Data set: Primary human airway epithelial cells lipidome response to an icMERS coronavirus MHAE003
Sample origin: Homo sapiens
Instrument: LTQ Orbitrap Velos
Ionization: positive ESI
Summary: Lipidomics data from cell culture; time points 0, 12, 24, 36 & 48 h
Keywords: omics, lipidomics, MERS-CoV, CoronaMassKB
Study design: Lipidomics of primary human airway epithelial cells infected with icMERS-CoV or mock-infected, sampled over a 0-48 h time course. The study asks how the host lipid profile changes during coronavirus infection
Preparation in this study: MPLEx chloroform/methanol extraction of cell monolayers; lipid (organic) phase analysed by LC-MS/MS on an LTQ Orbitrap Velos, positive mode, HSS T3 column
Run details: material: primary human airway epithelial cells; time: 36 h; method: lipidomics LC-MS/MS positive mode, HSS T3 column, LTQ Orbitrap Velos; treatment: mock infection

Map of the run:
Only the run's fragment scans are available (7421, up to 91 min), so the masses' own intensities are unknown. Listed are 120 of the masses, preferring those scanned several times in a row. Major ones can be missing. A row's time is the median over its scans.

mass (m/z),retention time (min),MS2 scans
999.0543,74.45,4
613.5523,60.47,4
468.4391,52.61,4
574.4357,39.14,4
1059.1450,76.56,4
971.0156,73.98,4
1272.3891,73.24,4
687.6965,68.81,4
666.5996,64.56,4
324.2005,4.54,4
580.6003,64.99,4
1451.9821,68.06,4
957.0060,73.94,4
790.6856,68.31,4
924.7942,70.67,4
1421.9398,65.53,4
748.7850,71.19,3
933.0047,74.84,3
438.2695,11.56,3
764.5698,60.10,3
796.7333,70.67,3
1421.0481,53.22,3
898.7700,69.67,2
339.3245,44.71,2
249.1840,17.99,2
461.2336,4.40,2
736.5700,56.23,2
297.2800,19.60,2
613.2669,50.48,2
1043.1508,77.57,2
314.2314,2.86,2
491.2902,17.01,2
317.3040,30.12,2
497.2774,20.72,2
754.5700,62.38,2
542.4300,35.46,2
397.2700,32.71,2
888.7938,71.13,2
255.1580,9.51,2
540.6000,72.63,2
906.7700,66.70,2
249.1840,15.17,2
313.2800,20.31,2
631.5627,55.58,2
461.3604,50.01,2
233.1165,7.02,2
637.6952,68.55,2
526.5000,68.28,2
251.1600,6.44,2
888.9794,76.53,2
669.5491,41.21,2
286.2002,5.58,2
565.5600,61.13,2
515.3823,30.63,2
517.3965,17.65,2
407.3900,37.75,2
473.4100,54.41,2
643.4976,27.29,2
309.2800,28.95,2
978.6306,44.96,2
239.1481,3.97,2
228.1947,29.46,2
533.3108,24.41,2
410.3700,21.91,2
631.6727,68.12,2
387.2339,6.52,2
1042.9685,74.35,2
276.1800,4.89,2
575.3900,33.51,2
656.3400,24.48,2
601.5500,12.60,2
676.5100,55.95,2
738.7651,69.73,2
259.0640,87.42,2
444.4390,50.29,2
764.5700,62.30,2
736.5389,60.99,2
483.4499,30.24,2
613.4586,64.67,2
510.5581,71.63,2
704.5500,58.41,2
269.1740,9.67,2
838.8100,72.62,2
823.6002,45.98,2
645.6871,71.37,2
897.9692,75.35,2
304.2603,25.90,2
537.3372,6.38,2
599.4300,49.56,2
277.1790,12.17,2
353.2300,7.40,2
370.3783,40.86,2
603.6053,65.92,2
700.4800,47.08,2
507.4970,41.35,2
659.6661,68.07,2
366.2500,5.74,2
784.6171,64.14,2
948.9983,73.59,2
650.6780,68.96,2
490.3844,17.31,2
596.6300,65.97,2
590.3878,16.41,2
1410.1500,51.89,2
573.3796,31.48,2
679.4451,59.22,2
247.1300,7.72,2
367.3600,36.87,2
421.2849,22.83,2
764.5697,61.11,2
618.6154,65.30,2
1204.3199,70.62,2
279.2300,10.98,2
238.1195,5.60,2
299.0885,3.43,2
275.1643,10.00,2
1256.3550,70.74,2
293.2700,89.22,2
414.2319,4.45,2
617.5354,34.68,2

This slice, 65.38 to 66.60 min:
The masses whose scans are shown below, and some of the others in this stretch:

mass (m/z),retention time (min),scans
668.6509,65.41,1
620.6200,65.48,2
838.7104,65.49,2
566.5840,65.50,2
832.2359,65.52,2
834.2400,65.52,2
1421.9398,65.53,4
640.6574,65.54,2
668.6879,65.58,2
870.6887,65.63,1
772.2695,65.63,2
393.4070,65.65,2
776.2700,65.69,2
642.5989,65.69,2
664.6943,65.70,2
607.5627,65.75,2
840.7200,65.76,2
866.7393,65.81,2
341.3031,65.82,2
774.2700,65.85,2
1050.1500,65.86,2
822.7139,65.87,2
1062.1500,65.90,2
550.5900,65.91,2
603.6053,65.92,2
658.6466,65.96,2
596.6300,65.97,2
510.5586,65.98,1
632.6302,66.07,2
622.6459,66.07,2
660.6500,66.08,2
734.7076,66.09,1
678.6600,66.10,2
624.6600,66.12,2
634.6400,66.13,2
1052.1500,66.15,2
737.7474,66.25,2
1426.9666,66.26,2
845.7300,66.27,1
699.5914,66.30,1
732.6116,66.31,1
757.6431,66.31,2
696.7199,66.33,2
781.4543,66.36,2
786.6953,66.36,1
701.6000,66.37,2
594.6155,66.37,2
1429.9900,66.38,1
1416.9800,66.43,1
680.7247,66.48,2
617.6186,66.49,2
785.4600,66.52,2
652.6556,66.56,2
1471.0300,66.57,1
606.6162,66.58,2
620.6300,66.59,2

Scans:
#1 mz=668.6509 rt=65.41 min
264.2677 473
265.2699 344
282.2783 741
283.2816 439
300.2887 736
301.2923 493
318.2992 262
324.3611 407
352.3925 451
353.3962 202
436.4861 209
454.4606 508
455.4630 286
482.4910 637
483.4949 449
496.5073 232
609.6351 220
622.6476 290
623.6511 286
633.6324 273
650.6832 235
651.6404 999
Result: Ion formula probably C42H86NO4+. Likely class: Sphingolipids.
Assigned peaks: m/z 622.6476 C41H84NO2+ (CH2O2 lost); m/z 496.5073 C32H66NO2+; m/z 482.4910 C31H64NO2+; m/z 454.4606 C29H60NO2+; m/z 436.4861 C30H62N+; m/z 352.3925 C24H50N+; m/z 324.3611 C22H46N+; m/z 318.2992 C18H40NO3+; m/z 300.2887 C18H38NO2+; m/z 282.2783 C18H36NO+; m/z 264.2677 C18H34N+

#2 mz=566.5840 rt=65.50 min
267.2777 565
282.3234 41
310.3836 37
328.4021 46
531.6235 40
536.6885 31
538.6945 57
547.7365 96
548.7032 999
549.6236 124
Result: The ion is C37H76NO2+. A better scan would help confirm this. Much of the strong signal is not assigned to this ion.

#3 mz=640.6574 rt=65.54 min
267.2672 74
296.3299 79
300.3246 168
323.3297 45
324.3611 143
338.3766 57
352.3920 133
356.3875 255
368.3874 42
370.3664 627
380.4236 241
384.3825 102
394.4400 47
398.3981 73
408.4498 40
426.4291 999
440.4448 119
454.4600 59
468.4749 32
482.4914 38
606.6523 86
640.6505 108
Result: Ion formula probably C41H86NO3+.
Assigned peaks: m/z 454.4600 C29H60NO2+; m/z 440.4448 C28H58NO2+; m/z 426.4291 C27H56NO2+; m/z 398.3981 C25H52NO2+; m/z 394.4400 C27H56N+; m/z 384.3825 C24H50NO2+; m/z 380.4236 C26H54N+; m/z 370.3664 C23H48NO2+; m/z 368.3874 C24H50NO+; m/z 356.3875 C23H50NO+; m/z 352.3920 C24H50N+; m/z 338.3766 C23H48N+; m/z 324.3611 C22H46N+; m/z 323.3297 C22H43O+; m/z 300.3246 C19H42NO+; m/z 296.3299 C20H42N+; m/z 267.2672 C18H35O+

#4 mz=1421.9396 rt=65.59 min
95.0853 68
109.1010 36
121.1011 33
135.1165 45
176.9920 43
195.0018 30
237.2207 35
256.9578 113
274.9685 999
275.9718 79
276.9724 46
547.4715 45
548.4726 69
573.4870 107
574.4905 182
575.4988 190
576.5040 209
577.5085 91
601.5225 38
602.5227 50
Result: Ion formula probably C77H140NaO17P2+.
Assigned peaks: m/z 274.9685 C3H10NaO9P2+; m/z 256.9578 C3H8NaO8P2+; m/z 176.9920 C3H7NaO5P+; m/z 135.1165 C10H15+; m/z 95.0853 C7H11+

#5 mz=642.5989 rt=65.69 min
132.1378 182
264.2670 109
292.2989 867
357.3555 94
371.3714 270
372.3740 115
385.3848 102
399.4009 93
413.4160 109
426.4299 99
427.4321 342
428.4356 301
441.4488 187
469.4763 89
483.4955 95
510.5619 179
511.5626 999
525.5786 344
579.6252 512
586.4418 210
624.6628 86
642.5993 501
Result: Ion formula probably C39H80NO5+.

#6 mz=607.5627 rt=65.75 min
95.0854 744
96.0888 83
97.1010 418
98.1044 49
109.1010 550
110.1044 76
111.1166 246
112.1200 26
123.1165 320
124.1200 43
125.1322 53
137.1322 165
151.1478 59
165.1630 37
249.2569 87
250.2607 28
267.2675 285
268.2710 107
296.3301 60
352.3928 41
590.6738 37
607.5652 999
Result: The ion is C39H75O4+. Likely class: Glycerolipids.
Assigned peaks: m/z 607.5652 C39H75O4+ precursor; m/z 267.2675 C18H35O+; m/z 249.2569 C18H33+; m/z 165.1630 C12H21+; m/z 151.1478 C11H19+; m/z 137.1322 C10H17+; m/z 125.1322 C9H17+; m/z 123.1165 C9H15+; m/z 111.1166 C8H15+; m/z 109.1010 C8H13+; m/z 97.1010 C7H13+; m/z 95.0854 C7H11+

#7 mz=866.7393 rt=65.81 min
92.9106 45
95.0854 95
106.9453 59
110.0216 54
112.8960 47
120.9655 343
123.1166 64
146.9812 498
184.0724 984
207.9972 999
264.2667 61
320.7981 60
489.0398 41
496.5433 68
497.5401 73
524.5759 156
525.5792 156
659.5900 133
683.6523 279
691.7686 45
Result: By mass alone: 123.1166 C9H15+, 95.0854 C7H11+. No confident formula. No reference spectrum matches.

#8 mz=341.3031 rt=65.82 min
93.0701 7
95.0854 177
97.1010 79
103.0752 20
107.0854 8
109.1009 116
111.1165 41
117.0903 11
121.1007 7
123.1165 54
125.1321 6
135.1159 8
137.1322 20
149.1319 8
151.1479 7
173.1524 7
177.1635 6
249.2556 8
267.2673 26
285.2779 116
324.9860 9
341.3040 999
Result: C21H41O3+; most likely C21H40O3 as [M+H]+. No structure assigned.
Assigned peaks: m/z 341.3040 C21H41O3+ precursor; m/z 285.2779 C18H37O2+ (C3H4O lost); m/z 267.2673 C18H35O+ (C3H6O2 lost); m/z 249.2556 C18H33+ (C3H8O3 lost); m/z 151.1479 C11H19+; m/z 149.1319 C11H17+; m/z 137.1322 C10H17+; m/z 135.1159 C10H15+; m/z 123.1165 C9H15+; m/z 117.0903 C6H13O2+; m/z 111.1165 C8H15+; m/z 109.1009 C8H13+; m/z 107.0854 C8H11+; m/z 103.0752 C5H11O2+; m/z 97.1010 C7H13+; m/z 95.0854 C7H11+

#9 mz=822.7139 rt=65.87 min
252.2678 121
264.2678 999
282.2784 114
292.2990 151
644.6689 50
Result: A weak lead: HexCer 44:1;O2, C50H97NO8, [M+H-H2O]+.
Assigned peaks: m/z 644.6689 C44H86NO+; m/z 292.2990 C20H38N+; m/z 282.2784 C18H36NO+; m/z 264.2678 C18H34N+; m/z 252.2678 C17H34N+

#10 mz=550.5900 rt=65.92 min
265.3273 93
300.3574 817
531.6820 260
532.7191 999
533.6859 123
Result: Ion formula probably C37H76NO+.

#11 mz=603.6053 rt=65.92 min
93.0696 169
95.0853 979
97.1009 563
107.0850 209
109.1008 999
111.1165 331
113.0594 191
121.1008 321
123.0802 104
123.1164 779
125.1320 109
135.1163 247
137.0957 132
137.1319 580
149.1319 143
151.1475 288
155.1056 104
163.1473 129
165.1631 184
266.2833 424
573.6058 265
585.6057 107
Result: Formula candidates: C41H79O2+, score 0.56. If C41H79O2+: fragments: 165.1631 C12H21+, 163.1473 C12H19+, 155.1056 C9H15O2+, 151.1475 C11H19+, 149.1319 C11H17+, 137.1319 C10H17+, 137.0957 C9H13O+, 135.1163 C10H15+, 125.1320 C9H17+, 123.1164 C9H15+, 123.0802 C8H11O+, 121.1008 C9H13+, 113.0594 C6H9O2+, 111.1165 C8H15+, 109.1008 C8H13+, 107.0850 C8H11+, 97.1009 C7H13+, 95.0853 C7H11+, 93.0696 C7H9+. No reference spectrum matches.

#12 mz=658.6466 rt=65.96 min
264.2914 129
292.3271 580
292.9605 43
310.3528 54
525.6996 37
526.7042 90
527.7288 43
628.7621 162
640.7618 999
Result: The ion is C44H84NO2+. A better scan would help confirm this. Much of the strong signal is not assigned to this ion.

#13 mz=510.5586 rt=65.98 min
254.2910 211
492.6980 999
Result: The ion is C34H72NO+. A better scan would help confirm this.

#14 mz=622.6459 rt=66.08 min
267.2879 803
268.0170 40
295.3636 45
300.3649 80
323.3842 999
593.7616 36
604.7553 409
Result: Ion formula probably C41H84NO2+. A better scan would help confirm this. Much of the strong signal is not assigned to this ion.

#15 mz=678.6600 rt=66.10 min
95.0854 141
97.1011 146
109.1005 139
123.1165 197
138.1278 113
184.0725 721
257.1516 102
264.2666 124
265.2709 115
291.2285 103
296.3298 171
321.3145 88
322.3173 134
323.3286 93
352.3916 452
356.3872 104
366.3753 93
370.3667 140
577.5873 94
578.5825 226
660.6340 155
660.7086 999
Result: By mass alone: 138.1278 C9H16N+, 123.1165 C9H15+, 109.1005 C8H13+, 97.1011 C7H13+, 95.0854 C7H11+. No confident formula. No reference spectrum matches.

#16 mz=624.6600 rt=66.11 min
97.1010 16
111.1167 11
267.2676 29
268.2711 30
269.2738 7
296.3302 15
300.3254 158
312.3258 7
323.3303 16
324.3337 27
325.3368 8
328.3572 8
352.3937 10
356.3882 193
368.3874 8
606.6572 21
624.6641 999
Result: Formula candidates: C41H86NO2+, score 0.69. If C41H86NO2+: peaks explained: 606.6572 C41H84NO+, 356.3882 C23H50NO+, 352.3937 C24H50N+, 328.3572 C21H46NO+, 323.3303 C22H43O+, 300.3254 C19H42NO+, 296.3302 C20H42N+, 267.2676 C18H35O+, 111.1167 C8H15+, 97.1010 C7H13+. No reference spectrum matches.

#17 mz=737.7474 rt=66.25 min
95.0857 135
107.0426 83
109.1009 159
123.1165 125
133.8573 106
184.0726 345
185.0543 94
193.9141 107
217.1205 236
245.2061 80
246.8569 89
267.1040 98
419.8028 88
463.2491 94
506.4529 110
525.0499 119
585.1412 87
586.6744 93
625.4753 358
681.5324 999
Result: By mass alone: 123.1165 C9H15+, 109.1009 C8H13+, 95.0857 C7H11+. No confident formula. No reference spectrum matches.

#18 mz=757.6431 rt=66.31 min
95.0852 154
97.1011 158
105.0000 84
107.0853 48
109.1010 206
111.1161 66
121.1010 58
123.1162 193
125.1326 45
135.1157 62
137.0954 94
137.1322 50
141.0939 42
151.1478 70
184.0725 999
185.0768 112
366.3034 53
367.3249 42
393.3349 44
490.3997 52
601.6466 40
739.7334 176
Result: By mass alone: 151.1478 C11H19+, 137.1322 C10H17+, 123.1162 C9H15+, 121.1010 C9H13+, 111.1161 C8H15+, 109.1010 C8H13+, 97.1011 C7H13+, 95.0852 C7H11+. No confident formula. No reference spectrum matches.

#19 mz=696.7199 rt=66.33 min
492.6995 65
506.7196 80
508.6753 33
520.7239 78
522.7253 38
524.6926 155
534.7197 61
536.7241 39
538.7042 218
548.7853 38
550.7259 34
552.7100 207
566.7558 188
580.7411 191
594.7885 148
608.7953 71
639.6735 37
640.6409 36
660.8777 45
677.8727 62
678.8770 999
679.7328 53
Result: Likely inorganic or metal-containing ion. A better scan would help confirm this.

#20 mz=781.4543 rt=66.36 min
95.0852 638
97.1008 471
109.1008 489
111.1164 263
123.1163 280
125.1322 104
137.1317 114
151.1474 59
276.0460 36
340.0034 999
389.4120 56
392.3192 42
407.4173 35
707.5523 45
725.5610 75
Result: By mass alone: 151.1474 C11H19+, 137.1317 C10H17+, 125.1322 C9H17+, 123.1163 C9H15+, 111.1164 C8H15+, 109.1008 C8H13+, 97.1008 C7H13+, 95.0852 C7H11+. No confident formula. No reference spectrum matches.

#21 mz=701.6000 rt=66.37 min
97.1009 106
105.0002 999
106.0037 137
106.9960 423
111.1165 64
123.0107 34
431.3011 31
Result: By mass alone: 111.1165 C8H15+, 97.1009 C7H13+. No confident formula. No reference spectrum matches.

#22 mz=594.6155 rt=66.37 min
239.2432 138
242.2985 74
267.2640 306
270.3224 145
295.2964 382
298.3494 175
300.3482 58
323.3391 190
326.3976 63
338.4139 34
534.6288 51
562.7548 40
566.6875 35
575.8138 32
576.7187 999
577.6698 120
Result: Ion formula probably C39H80NO2+. A better scan would help confirm this.

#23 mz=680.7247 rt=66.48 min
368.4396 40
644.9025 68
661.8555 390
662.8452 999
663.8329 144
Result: Likely inorganic or metal-containing ion.

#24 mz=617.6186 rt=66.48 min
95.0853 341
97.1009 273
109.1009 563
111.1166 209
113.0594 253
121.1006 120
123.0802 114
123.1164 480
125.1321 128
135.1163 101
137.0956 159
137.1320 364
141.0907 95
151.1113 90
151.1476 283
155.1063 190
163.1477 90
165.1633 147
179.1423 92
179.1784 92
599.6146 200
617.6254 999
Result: Formula candidates: C42H81O2+, score 0.77. If C42H81O2+: fragments: 599.6146 C42H79O+, 179.1784 C13H23+, 179.1423 C12H19O+, 165.1633 C12H21+, 163.1477 C12H19+, 155.1063 C9H15O2+, 151.1476 C11H19+, 151.1113 C10H15O+, 141.0907 C8H13O2+, 137.1320 C10H17+, 137.0956 C9H13O+, 135.1163 C10H15+, 125.1321 C9H17+, 123.1164 C9H15+, 123.0802 C8H11O+, 121.1006 C9H13+, 113.0594 C6H9O2+, 111.1166 C8H15+, 109.1009 C8H13+, 97.1009 C7H13+, 95.0853 C7H11+. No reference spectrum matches.

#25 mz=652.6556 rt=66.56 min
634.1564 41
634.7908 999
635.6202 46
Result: The ion is C42H86NO3+. A better scan would help confirm this. Much of the strong signal is not assigned to this ion.

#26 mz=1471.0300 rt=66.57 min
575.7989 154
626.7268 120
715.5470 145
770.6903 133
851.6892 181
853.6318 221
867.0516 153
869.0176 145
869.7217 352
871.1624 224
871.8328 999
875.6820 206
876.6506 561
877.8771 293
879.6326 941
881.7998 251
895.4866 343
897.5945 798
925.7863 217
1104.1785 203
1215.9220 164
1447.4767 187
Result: Ion formula probably C81H150NO17P2+. Much of the strong signal is not assigned to this ion.

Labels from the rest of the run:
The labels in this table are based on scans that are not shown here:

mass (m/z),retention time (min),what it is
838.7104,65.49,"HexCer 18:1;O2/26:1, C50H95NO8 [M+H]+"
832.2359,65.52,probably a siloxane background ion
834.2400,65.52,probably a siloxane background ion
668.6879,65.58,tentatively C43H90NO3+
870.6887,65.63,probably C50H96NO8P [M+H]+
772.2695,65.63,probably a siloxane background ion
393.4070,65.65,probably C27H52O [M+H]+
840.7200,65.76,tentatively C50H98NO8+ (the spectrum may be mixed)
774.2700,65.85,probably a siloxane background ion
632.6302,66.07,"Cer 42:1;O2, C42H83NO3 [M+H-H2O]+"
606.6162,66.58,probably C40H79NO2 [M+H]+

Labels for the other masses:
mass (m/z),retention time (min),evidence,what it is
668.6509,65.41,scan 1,tentatively C42H86NO4+
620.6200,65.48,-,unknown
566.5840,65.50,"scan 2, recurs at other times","probably C37H76NO2+ (the spectrum may be mixed) (perhaps background, or a peak's tail)"
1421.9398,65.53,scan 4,tentatively C77H140NaO17P2+
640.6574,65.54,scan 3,tentatively C41H86NO3+
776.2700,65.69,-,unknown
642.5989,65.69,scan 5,tentatively C39H80NO5+
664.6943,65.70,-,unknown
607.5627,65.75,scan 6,C39H75O4+
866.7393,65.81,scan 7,unknown
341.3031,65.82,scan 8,probably C21H40O3 [M+H]+
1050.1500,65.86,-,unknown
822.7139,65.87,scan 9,"tentatively HexCer 44:1;O2, C50H97NO8 [M+H-H2O]+"
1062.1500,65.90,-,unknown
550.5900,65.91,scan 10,tentatively C37H76NO+
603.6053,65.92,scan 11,unknown
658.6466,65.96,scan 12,probably C44H84NO2+ (the spectrum may be mixed)
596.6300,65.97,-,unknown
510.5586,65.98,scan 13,probably C34H72NO+
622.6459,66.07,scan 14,tentatively C41H84NO2+ (the spectrum may be mixed)
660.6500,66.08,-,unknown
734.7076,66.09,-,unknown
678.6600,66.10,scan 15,unknown
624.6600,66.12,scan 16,unknown
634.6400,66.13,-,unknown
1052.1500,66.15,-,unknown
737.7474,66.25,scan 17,unknown
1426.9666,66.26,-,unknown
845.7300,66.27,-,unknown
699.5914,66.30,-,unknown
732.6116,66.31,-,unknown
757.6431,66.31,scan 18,unknown
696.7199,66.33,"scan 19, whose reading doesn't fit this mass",unknown
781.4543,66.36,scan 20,unknown
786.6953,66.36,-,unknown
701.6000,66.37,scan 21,unknown
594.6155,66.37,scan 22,tentatively C39H80NO2+
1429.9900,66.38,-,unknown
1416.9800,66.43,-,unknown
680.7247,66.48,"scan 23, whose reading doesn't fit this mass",unknown
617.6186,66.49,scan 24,unknown
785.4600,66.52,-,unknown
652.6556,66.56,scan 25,probably C42H86NO3+ (the spectrum may be mixed)
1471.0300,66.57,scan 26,tentatively C81H150NO17P2+ (the spectrum may be mixed)
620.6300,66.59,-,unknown